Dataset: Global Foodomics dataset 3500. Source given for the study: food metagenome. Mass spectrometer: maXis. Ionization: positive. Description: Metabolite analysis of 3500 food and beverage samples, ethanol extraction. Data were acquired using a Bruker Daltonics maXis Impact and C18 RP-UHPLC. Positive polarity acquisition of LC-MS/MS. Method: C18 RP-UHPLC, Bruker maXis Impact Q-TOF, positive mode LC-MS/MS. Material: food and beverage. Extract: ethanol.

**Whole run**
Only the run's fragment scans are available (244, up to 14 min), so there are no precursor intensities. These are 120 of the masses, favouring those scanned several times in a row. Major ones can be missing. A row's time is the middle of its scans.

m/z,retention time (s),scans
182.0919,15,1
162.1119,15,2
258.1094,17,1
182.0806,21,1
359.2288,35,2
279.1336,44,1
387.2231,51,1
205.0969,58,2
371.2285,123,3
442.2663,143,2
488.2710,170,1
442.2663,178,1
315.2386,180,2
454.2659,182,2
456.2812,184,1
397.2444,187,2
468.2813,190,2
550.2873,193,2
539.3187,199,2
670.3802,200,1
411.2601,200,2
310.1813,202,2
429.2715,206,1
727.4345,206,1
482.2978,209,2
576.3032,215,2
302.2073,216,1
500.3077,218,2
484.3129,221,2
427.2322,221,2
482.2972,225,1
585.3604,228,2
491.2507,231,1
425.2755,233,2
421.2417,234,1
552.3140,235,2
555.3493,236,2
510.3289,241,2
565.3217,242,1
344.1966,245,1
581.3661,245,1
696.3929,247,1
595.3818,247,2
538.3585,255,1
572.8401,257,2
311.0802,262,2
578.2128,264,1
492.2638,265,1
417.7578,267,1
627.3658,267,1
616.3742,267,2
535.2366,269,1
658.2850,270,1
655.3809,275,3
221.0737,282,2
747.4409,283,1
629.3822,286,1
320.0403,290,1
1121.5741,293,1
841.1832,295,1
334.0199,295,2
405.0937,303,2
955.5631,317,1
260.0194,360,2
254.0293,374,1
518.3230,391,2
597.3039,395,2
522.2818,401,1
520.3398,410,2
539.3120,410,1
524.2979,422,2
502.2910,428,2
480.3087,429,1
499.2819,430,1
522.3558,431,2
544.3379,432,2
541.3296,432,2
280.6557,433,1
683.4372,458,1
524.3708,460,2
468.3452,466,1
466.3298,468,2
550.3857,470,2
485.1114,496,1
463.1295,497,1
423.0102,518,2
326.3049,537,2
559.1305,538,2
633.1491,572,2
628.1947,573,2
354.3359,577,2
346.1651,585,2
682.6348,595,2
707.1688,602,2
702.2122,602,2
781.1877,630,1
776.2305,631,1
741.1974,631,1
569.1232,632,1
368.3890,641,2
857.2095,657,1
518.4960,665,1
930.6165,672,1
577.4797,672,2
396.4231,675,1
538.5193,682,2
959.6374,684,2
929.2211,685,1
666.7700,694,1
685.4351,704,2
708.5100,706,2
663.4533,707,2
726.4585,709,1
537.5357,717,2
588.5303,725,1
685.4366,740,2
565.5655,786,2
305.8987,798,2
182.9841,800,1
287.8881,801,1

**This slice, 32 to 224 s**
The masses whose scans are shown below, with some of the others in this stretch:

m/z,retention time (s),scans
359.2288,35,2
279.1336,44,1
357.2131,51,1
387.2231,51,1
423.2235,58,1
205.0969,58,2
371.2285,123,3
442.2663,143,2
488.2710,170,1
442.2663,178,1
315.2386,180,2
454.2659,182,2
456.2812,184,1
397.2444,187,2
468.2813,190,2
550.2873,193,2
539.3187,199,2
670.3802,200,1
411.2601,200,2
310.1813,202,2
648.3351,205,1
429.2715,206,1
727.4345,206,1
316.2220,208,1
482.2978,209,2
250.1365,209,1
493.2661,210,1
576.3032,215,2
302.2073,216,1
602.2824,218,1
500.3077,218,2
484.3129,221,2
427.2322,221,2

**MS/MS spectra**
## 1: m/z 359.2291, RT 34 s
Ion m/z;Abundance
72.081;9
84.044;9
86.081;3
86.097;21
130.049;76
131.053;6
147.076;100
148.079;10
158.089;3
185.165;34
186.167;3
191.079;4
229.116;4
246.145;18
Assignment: Ion C16H31N4O5+, likely [M+H]+ of C16H30N4O5; structure open. Likely class: Polypeptides.
Candidates for C16H30N4O5 [M+H]+, with the chance of each:
21% Val-Leu-Gln, CC(C)CC(NC(=O)C(N)C(C)C)C(=O)NC(CCC(N)=O)C(=O)O
12% Val-Ile-Gln, CCC(C)C(NC(=O)C(N)C(C)C)C(=O)NC(CCC(N)=O)C(=O)O
67% other
Peak assignments:
72.081 C4H10N+
84.044 C4H6NO+
86.097 C5H12N+
130.049 C5H8NO3+
147.076 C5H11N2O3+
185.165 C10H21N2O+
246.145 C10H20N3O4+

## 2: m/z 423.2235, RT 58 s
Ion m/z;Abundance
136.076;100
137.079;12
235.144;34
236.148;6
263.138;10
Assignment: Ion C20H31N4O6+, likely [M+H]+ of C20H30N4O6; structure open.
Candidates for C20H30N4O6 [M+H]+, with the chance of each:
11% CC(NC(=O)C(C)NC(=O)C(NC(=O)C(N)Cc1ccc(O)cc1)C(C)C)C(=O)O (in silico)
3% CC(NC(=O)C(C)NC(=O)C(Cc1ccc(O)cc1)NC(=O)C(N)C(C)C)C(=O)O (in silico)
86% other
Peak assignments:
136.076 C8H10NO+
235.144 C13H19N2O2+
263.138 C14H19N2O3+

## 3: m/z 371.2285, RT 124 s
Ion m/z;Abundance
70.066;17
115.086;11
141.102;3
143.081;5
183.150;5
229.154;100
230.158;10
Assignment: Ion C17H31N4O5+, likely [M+H]+ of C17H30N4O5; structure open. Likely class: Polypeptides.
Candidates for C17H30N4O5 [M+H]+, with the chance of each:
13% CCC(C)C(NC(=O)C1CCCN1C(=O)C(C)NC(=O)C(C)N)C(=O)O
4% CC(C)CC(NC(=O)C1CCCN1C(=O)C(C)NC(=O)C(C)N)C(=O)O
83% other
Peak assignments:
70.066 C4H8N+
115.086 C5H11N2O+
143.081 C6H11N2O2+
229.154 C11H21N2O3+

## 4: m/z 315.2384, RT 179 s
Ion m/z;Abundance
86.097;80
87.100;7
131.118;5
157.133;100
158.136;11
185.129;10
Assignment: Ion C15H31N4O3+, likely [M+H]+ of C15H30N4O3; structure open.
Peak assignments:
86.097 C5H12N+
131.118 C6H15N2O+
157.133 C8H17N2O+
185.129 C9H17N2O2+

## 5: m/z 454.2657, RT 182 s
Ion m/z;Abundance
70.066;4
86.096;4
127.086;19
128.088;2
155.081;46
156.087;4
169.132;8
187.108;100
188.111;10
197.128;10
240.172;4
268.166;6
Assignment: Unassigned.

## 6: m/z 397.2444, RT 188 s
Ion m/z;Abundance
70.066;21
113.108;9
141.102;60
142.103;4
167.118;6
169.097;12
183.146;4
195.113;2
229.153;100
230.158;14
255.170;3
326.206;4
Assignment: Ion C19H33N4O5+, likely [M+H]+ of C19H32N4O5; structure open. Likely class: Polypeptides.
Candidates for C19H32N4O5 [M+H]+, with the chance of each:
9% CCC(C)C(NC(=O)C1CCCN1C(=O)C(C)NC(=O)C1CCCN1)C(=O)O (in silico)
3% CC(C)CC(NC(=O)C1CCCN1C(=O)C(C)NC(=O)C1CCCN1)C(=O)O (in silico)
88% other
Peak assignments:
70.066 C4H8N+
113.108 C6H13N2+
141.102 C7H13N2O+
167.118 C9H15N2O+
169.097 C8H13N2O2+
229.153 C11H21N2O3+

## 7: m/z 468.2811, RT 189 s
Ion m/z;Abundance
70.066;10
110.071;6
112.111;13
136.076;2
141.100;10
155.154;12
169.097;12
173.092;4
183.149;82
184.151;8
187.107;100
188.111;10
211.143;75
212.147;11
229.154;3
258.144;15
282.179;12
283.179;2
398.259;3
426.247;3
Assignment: Ion C22H38N5O6+, likely [M+H]+ of C22H37N5O6; structure open. Likely class: Polypeptides.
Candidates for C22H37N5O6 [M+H]+, with the chance of each:
8% CC(C)CC(NC(=O)C1CCCN1)C(=O)NC(C)C(=O)N1CCCC1C(=O)NC(C)C(=O)O (in silico)
6% CCC(C)C(NC(=O)C1CCCN1)C(=O)NC(C)C(=O)N1CCCC1C(=O)NC(C)C(=O)O (in silico)
86% other
Peak assignments:
70.066 C4H8N+
110.071 C5H8N3+
112.111 C7H14N+
155.154 C9H19N2+
169.097 C8H13N2O2+
173.092 C7H13N2O3+
183.149 C10H19N2O+
187.107 C8H15N2O3+
211.143 C11H19N2O2+
258.144 C11H20N3O4+

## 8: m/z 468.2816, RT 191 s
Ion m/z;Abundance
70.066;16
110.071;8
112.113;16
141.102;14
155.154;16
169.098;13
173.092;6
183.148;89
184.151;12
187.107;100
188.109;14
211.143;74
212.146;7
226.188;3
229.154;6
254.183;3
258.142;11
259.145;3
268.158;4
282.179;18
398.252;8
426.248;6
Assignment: Ion C22H38N5O6+, likely [M+H]+ of C22H37N5O6; structure open. Likely class: Polypeptides.
Candidates for C22H37N5O6 [M+H]+, with the chance of each:
8% CC(C)CC(NC(=O)C1CCCN1)C(=O)NC(C)C(=O)N1CCCC1C(=O)NC(C)C(=O)O (in silico)
6% CCC(C)C(NC(=O)C1CCCN1)C(=O)NC(C)C(=O)N1CCCC1C(=O)NC(C)C(=O)O (in silico)
86% other
Peak assignments:
70.066 C4H8N+
110.071 C5H8N3+
141.102 C7H13N2O+
155.154 C9H19N2+
169.098 C8H13N2O2+
173.092 C7H13N2O3+
183.148 C10H19N2O+
187.107 C8H15N2O3+
211.143 C11H19N2O2+
229.154 C11H21N2O3+
258.142 C6H20N5O6+
282.179 C14H24N3O3+

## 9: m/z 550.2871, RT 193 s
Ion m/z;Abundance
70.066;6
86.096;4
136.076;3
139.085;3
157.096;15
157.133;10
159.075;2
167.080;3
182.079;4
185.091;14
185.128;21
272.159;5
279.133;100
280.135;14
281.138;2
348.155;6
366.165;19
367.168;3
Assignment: Ion C26H40N5O8+, likely [M+H]+ of C26H39N5O8; structure open.
Candidates for C26H39N5O8 [M+H]+, with the chance of each:
7% CC(C)CC(N)C(=O)NC(C)C(=O)NC(CO)C(=O)N1CCCC1C(=O)NC(Cc1ccc(O)cc1)C(=O)O (in silico)
4% CCC(C)C(N)C(=O)NC(C)C(=O)NC(CO)C(=O)N1CCCC1C(=O)NC(Cc1ccc(O)cc1)C(=O)O (in silico)
89% other
Peak assignments:
70.066 C4H8N+
157.133 C8H17N2O+
185.091 C8H13N2O3+
185.128 C9H17N2O2+
272.159 C12H22N3O4+
279.133 C14H19N2O4+
348.155 C17H22N3O5+
366.165 C17H24N3O6+

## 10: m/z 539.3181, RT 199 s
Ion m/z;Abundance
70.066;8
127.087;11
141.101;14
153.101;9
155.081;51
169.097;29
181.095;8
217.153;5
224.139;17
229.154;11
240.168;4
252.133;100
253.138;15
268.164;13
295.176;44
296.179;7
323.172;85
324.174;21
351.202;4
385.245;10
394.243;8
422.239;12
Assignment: By mass alone: 127.087 C6H11N2O+, 70.066 C4H8N+.

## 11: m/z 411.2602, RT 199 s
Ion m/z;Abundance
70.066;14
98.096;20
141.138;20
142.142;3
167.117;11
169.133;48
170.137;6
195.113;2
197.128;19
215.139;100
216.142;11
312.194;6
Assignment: Ion C20H35N4O5+, likely [M+H]+ of C20H34N4O5; structure open.
Candidates for C20H34N4O5 [M+H]+, with the chance of each:
17% CC(C)C(NC(=O)C1CCCN1C(=O)C(NC(=O)C1CCCN1)C(C)C)C(=O)O (in silico)
4% CC(C)C(NC(=O)C1CCCN1)C(=O)OC(=O)C(NC(=O)C1CCCN1)C(C)C
79% other
Peak assignments:
70.066 C4H8N+
98.096 C6H12N+
141.138 C8H17N2+
167.117 C9H15N2O+
169.133 C9H17N2O+
197.128 C10H17N2O2+
215.139 C10H19N2O3+

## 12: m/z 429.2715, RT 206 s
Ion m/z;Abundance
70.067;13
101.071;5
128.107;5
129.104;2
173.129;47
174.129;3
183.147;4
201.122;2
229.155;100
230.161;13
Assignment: Ion C20H37N4O6+, likely [M+H]+ of C20H36N4O6; structure open.
Candidates for C20H36N4O6 [M+H]+, with the chance of each:
7% CCC(C)C(NC(=O)C1CCCN1C(=O)C(NC(=O)C(N)C(C)O)C(C)C)C(=O)O (in silico)
6% CC(C)CC(NC(=O)C1CCCN1C(=O)C(NC(=O)C(N)C(C)O)C(C)C)C(=O)O (in silico)
87% other
Peak assignments:
101.071 C4H9N2O+
128.107 C7H14NO+
173.129 C8H17N2O2+
229.155 C11H21N2O3+

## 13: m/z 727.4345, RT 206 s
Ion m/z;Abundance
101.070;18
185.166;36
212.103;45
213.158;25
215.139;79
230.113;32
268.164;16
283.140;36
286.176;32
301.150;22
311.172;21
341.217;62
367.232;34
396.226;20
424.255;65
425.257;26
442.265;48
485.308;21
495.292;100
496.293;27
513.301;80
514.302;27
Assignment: By mass alone: 101.070 C4H9N2O+.

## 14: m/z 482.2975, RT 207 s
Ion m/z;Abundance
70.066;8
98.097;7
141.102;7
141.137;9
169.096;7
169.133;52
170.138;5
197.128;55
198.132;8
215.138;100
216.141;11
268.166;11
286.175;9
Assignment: Ion C23H40N5O6+, likely [M+H]+ of C23H39N5O6; structure open. Likely class: Polypeptides.
Candidates for C23H39N5O6 [M+H]+, with the chance of each:
7% CC(NC(=O)C(NC(=O)C1CCCN1)C(C)C)C(=O)N1CCCC1C(=O)NC(C(=O)O)C(C)C (in silico)
5% CC(NC(=O)C1CCCN1C(=O)C(N)C(C)C)C(=O)N1CCCC1C(=O)NC(C(=O)O)C(C)C (in silico)
88% other
Peak assignments:
70.066 C4H8N+
98.097 C6H12N+
141.102 C7H13N2O+
169.096 C8H13N2O2+
169.133 C9H17N2O+
197.128 C10H17N2O2+
215.138 C10H19N2O3+
268.166 C13H22N3O3+
286.175 C13H24N3O4+

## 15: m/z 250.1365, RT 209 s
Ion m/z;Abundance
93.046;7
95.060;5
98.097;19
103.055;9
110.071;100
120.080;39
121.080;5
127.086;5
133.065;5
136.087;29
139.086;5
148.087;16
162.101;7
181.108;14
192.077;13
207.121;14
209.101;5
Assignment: Candidate ion formulas, none certain: C13H20N3S+ 0.73. If right, neutral C13H19N3S, [M+H]+. Assuming C13H20N3S+: assigned ions: 148.087 C8H10N3+, 136.087 C7H10N3+, 121.080 C4H13N2S+, 120.080 C8H10N+, 110.071 C5H8N3+, 103.055 C8H7+, 98.097 C6H12N+, 95.060 C5H7N2+, 93.046 C5H5N2+.

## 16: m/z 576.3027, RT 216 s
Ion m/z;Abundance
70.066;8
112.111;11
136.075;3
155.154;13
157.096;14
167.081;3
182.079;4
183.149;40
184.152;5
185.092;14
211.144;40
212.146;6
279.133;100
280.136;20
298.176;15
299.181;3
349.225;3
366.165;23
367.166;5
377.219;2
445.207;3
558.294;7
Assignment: Ion C28H42N5O8+, likely [M+H]+ of C28H41N5O8; structure open. Likely class: Polypeptides.
Candidates for C28H41N5O8 [M+H]+, with the chance of each:
12% CC(C)CC(N)C(=O)N1CCCC1C(=O)NC(CO)C(=O)N1CCCC1C(=O)NC(Cc1ccc(O)cc1)C(=O)O (in silico)
4% CCC(C)C(N)C(=O)N1CCCC1C(=O)NC(CO)C(=O)N1CCCC1C(=O)NC(Cc1ccc(O)cc1)C(=O)O (in silico)
3% CC(C)CC(NC(=O)C1CCCN1C(=O)C(N)CO)C(=O)N1CCCC1C(=O)NC(Cc1ccc(O)cc1)C(=O)O (in silico)
81% other
Peak assignments:
70.066 C4H8N+
112.111 C7H14N+
155.154 C9H19N2+
157.096 C7H13N2O2+
183.149 C10H19N2O+
185.092 C8H13N2O3+
211.144 C11H19N2O2+
279.133 C14H19N2O4+
298.176 C14H24N3O4+
366.165 C17H24N3O6+
558.294 C28H40N5O7+ (loss of H2O)

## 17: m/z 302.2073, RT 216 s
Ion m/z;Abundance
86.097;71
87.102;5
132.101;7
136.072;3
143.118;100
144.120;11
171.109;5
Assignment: Ion C14H28N3O4+, likely [M+H]+ of C14H27N3O4; structure open.
Candidates for C14H27N3O4 [M+H]+, with the chance of each:
17% Gly-Ile-Ile, CCC(C)C(NC(=O)C(NC(=O)CN)C(C)CC)C(=O)O
5% Gly-Leu-Ile, CCC(C)C(NC(=O)C(CC(C)C)NC(=O)CN)C(=O)O
4% Gly-Ile-Leu, CCC(C)C(NC(=O)CN)C(=O)NC(CC(C)C)C(=O)O
74% other
Peak assignments:
86.097 C5H12N+
132.101 C6H14NO2+
143.118 C7H15N2O+

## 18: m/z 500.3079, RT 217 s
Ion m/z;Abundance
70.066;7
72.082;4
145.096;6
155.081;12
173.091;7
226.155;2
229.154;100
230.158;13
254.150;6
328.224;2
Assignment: By mass alone: 145.096 C6H13N2O2+, 70.066 C4H8N+.

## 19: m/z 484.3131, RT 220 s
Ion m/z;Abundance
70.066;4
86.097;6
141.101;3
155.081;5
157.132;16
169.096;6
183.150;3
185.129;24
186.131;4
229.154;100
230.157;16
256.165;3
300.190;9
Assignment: Ion C23H42N5O6+, likely [M+H]+ of C23H41N5O6; structure open.
Peak assignments:
70.066 C4H8N+
86.097 C5H12N+
155.081 C7H11N2O2+
157.132 C8H17N2O+
169.096 C8H13N2O2+
185.129 C9H17N2O2+
229.154 C11H21N2O3+
300.190 C14H26N3O4+

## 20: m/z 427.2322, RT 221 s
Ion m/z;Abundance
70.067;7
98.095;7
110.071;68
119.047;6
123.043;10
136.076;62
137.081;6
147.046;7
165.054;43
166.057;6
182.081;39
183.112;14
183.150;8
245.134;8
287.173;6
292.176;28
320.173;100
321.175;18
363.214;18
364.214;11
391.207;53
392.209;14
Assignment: Losses from the precursor: CH2O2 + H2O to 363.214. By mass alone: 136.076 C8H10NO+, 98.095 C6H12N+. Commonly read as 136.076 (tyrosine immonium), though other structures fit.

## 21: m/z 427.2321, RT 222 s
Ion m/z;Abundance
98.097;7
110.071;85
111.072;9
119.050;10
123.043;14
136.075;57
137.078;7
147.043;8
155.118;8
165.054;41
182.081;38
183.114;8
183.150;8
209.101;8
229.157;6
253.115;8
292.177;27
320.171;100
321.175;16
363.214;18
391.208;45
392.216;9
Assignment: Losses from the precursor: CH2O2 + H2O to 363.214. By mass alone: 98.097 C6H12N+.

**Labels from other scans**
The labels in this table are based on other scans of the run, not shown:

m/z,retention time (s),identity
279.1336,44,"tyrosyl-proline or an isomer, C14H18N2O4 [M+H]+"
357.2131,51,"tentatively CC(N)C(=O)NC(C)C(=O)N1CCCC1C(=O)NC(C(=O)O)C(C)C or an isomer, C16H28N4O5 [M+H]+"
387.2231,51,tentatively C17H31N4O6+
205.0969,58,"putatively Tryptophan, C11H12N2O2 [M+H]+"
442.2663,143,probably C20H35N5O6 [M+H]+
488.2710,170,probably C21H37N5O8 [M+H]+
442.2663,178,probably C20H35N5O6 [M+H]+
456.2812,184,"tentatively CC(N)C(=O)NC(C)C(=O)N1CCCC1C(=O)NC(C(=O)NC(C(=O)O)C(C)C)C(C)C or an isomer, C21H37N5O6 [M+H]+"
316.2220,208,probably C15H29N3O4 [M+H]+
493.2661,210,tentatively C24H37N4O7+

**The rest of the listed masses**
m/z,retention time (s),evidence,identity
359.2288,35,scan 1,probably C16H30N4O5 [M+H]+
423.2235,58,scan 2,probably C20H30N4O6 [M+H]+
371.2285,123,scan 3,probably C17H30N4O5 [M+H]+
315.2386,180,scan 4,probably C15H30N4O3 [M+H]+
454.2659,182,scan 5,unlabelled
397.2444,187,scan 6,probably C19H32N4O5 [M+H]+
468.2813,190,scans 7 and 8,probably C22H37N5O6 [M+H]+
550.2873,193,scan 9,probably C26H39N5O8 [M+H]+
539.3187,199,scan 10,unlabelled
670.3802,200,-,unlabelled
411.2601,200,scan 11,probably C20H34N4O5 [M+H]+
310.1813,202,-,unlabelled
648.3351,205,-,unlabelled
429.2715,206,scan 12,probably C20H36N4O6 [M+H]+
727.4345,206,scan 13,unlabelled
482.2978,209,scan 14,probably C23H39N5O6 [M+H]+
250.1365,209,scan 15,unlabelled
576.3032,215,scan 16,probably C28H41N5O8 [M+H]+
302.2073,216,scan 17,probably C14H27N3O4 [M+H]+
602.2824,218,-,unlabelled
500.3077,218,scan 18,unlabelled
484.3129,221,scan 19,probably C23H41N5O6 [M+H]+
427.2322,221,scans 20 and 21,unlabelled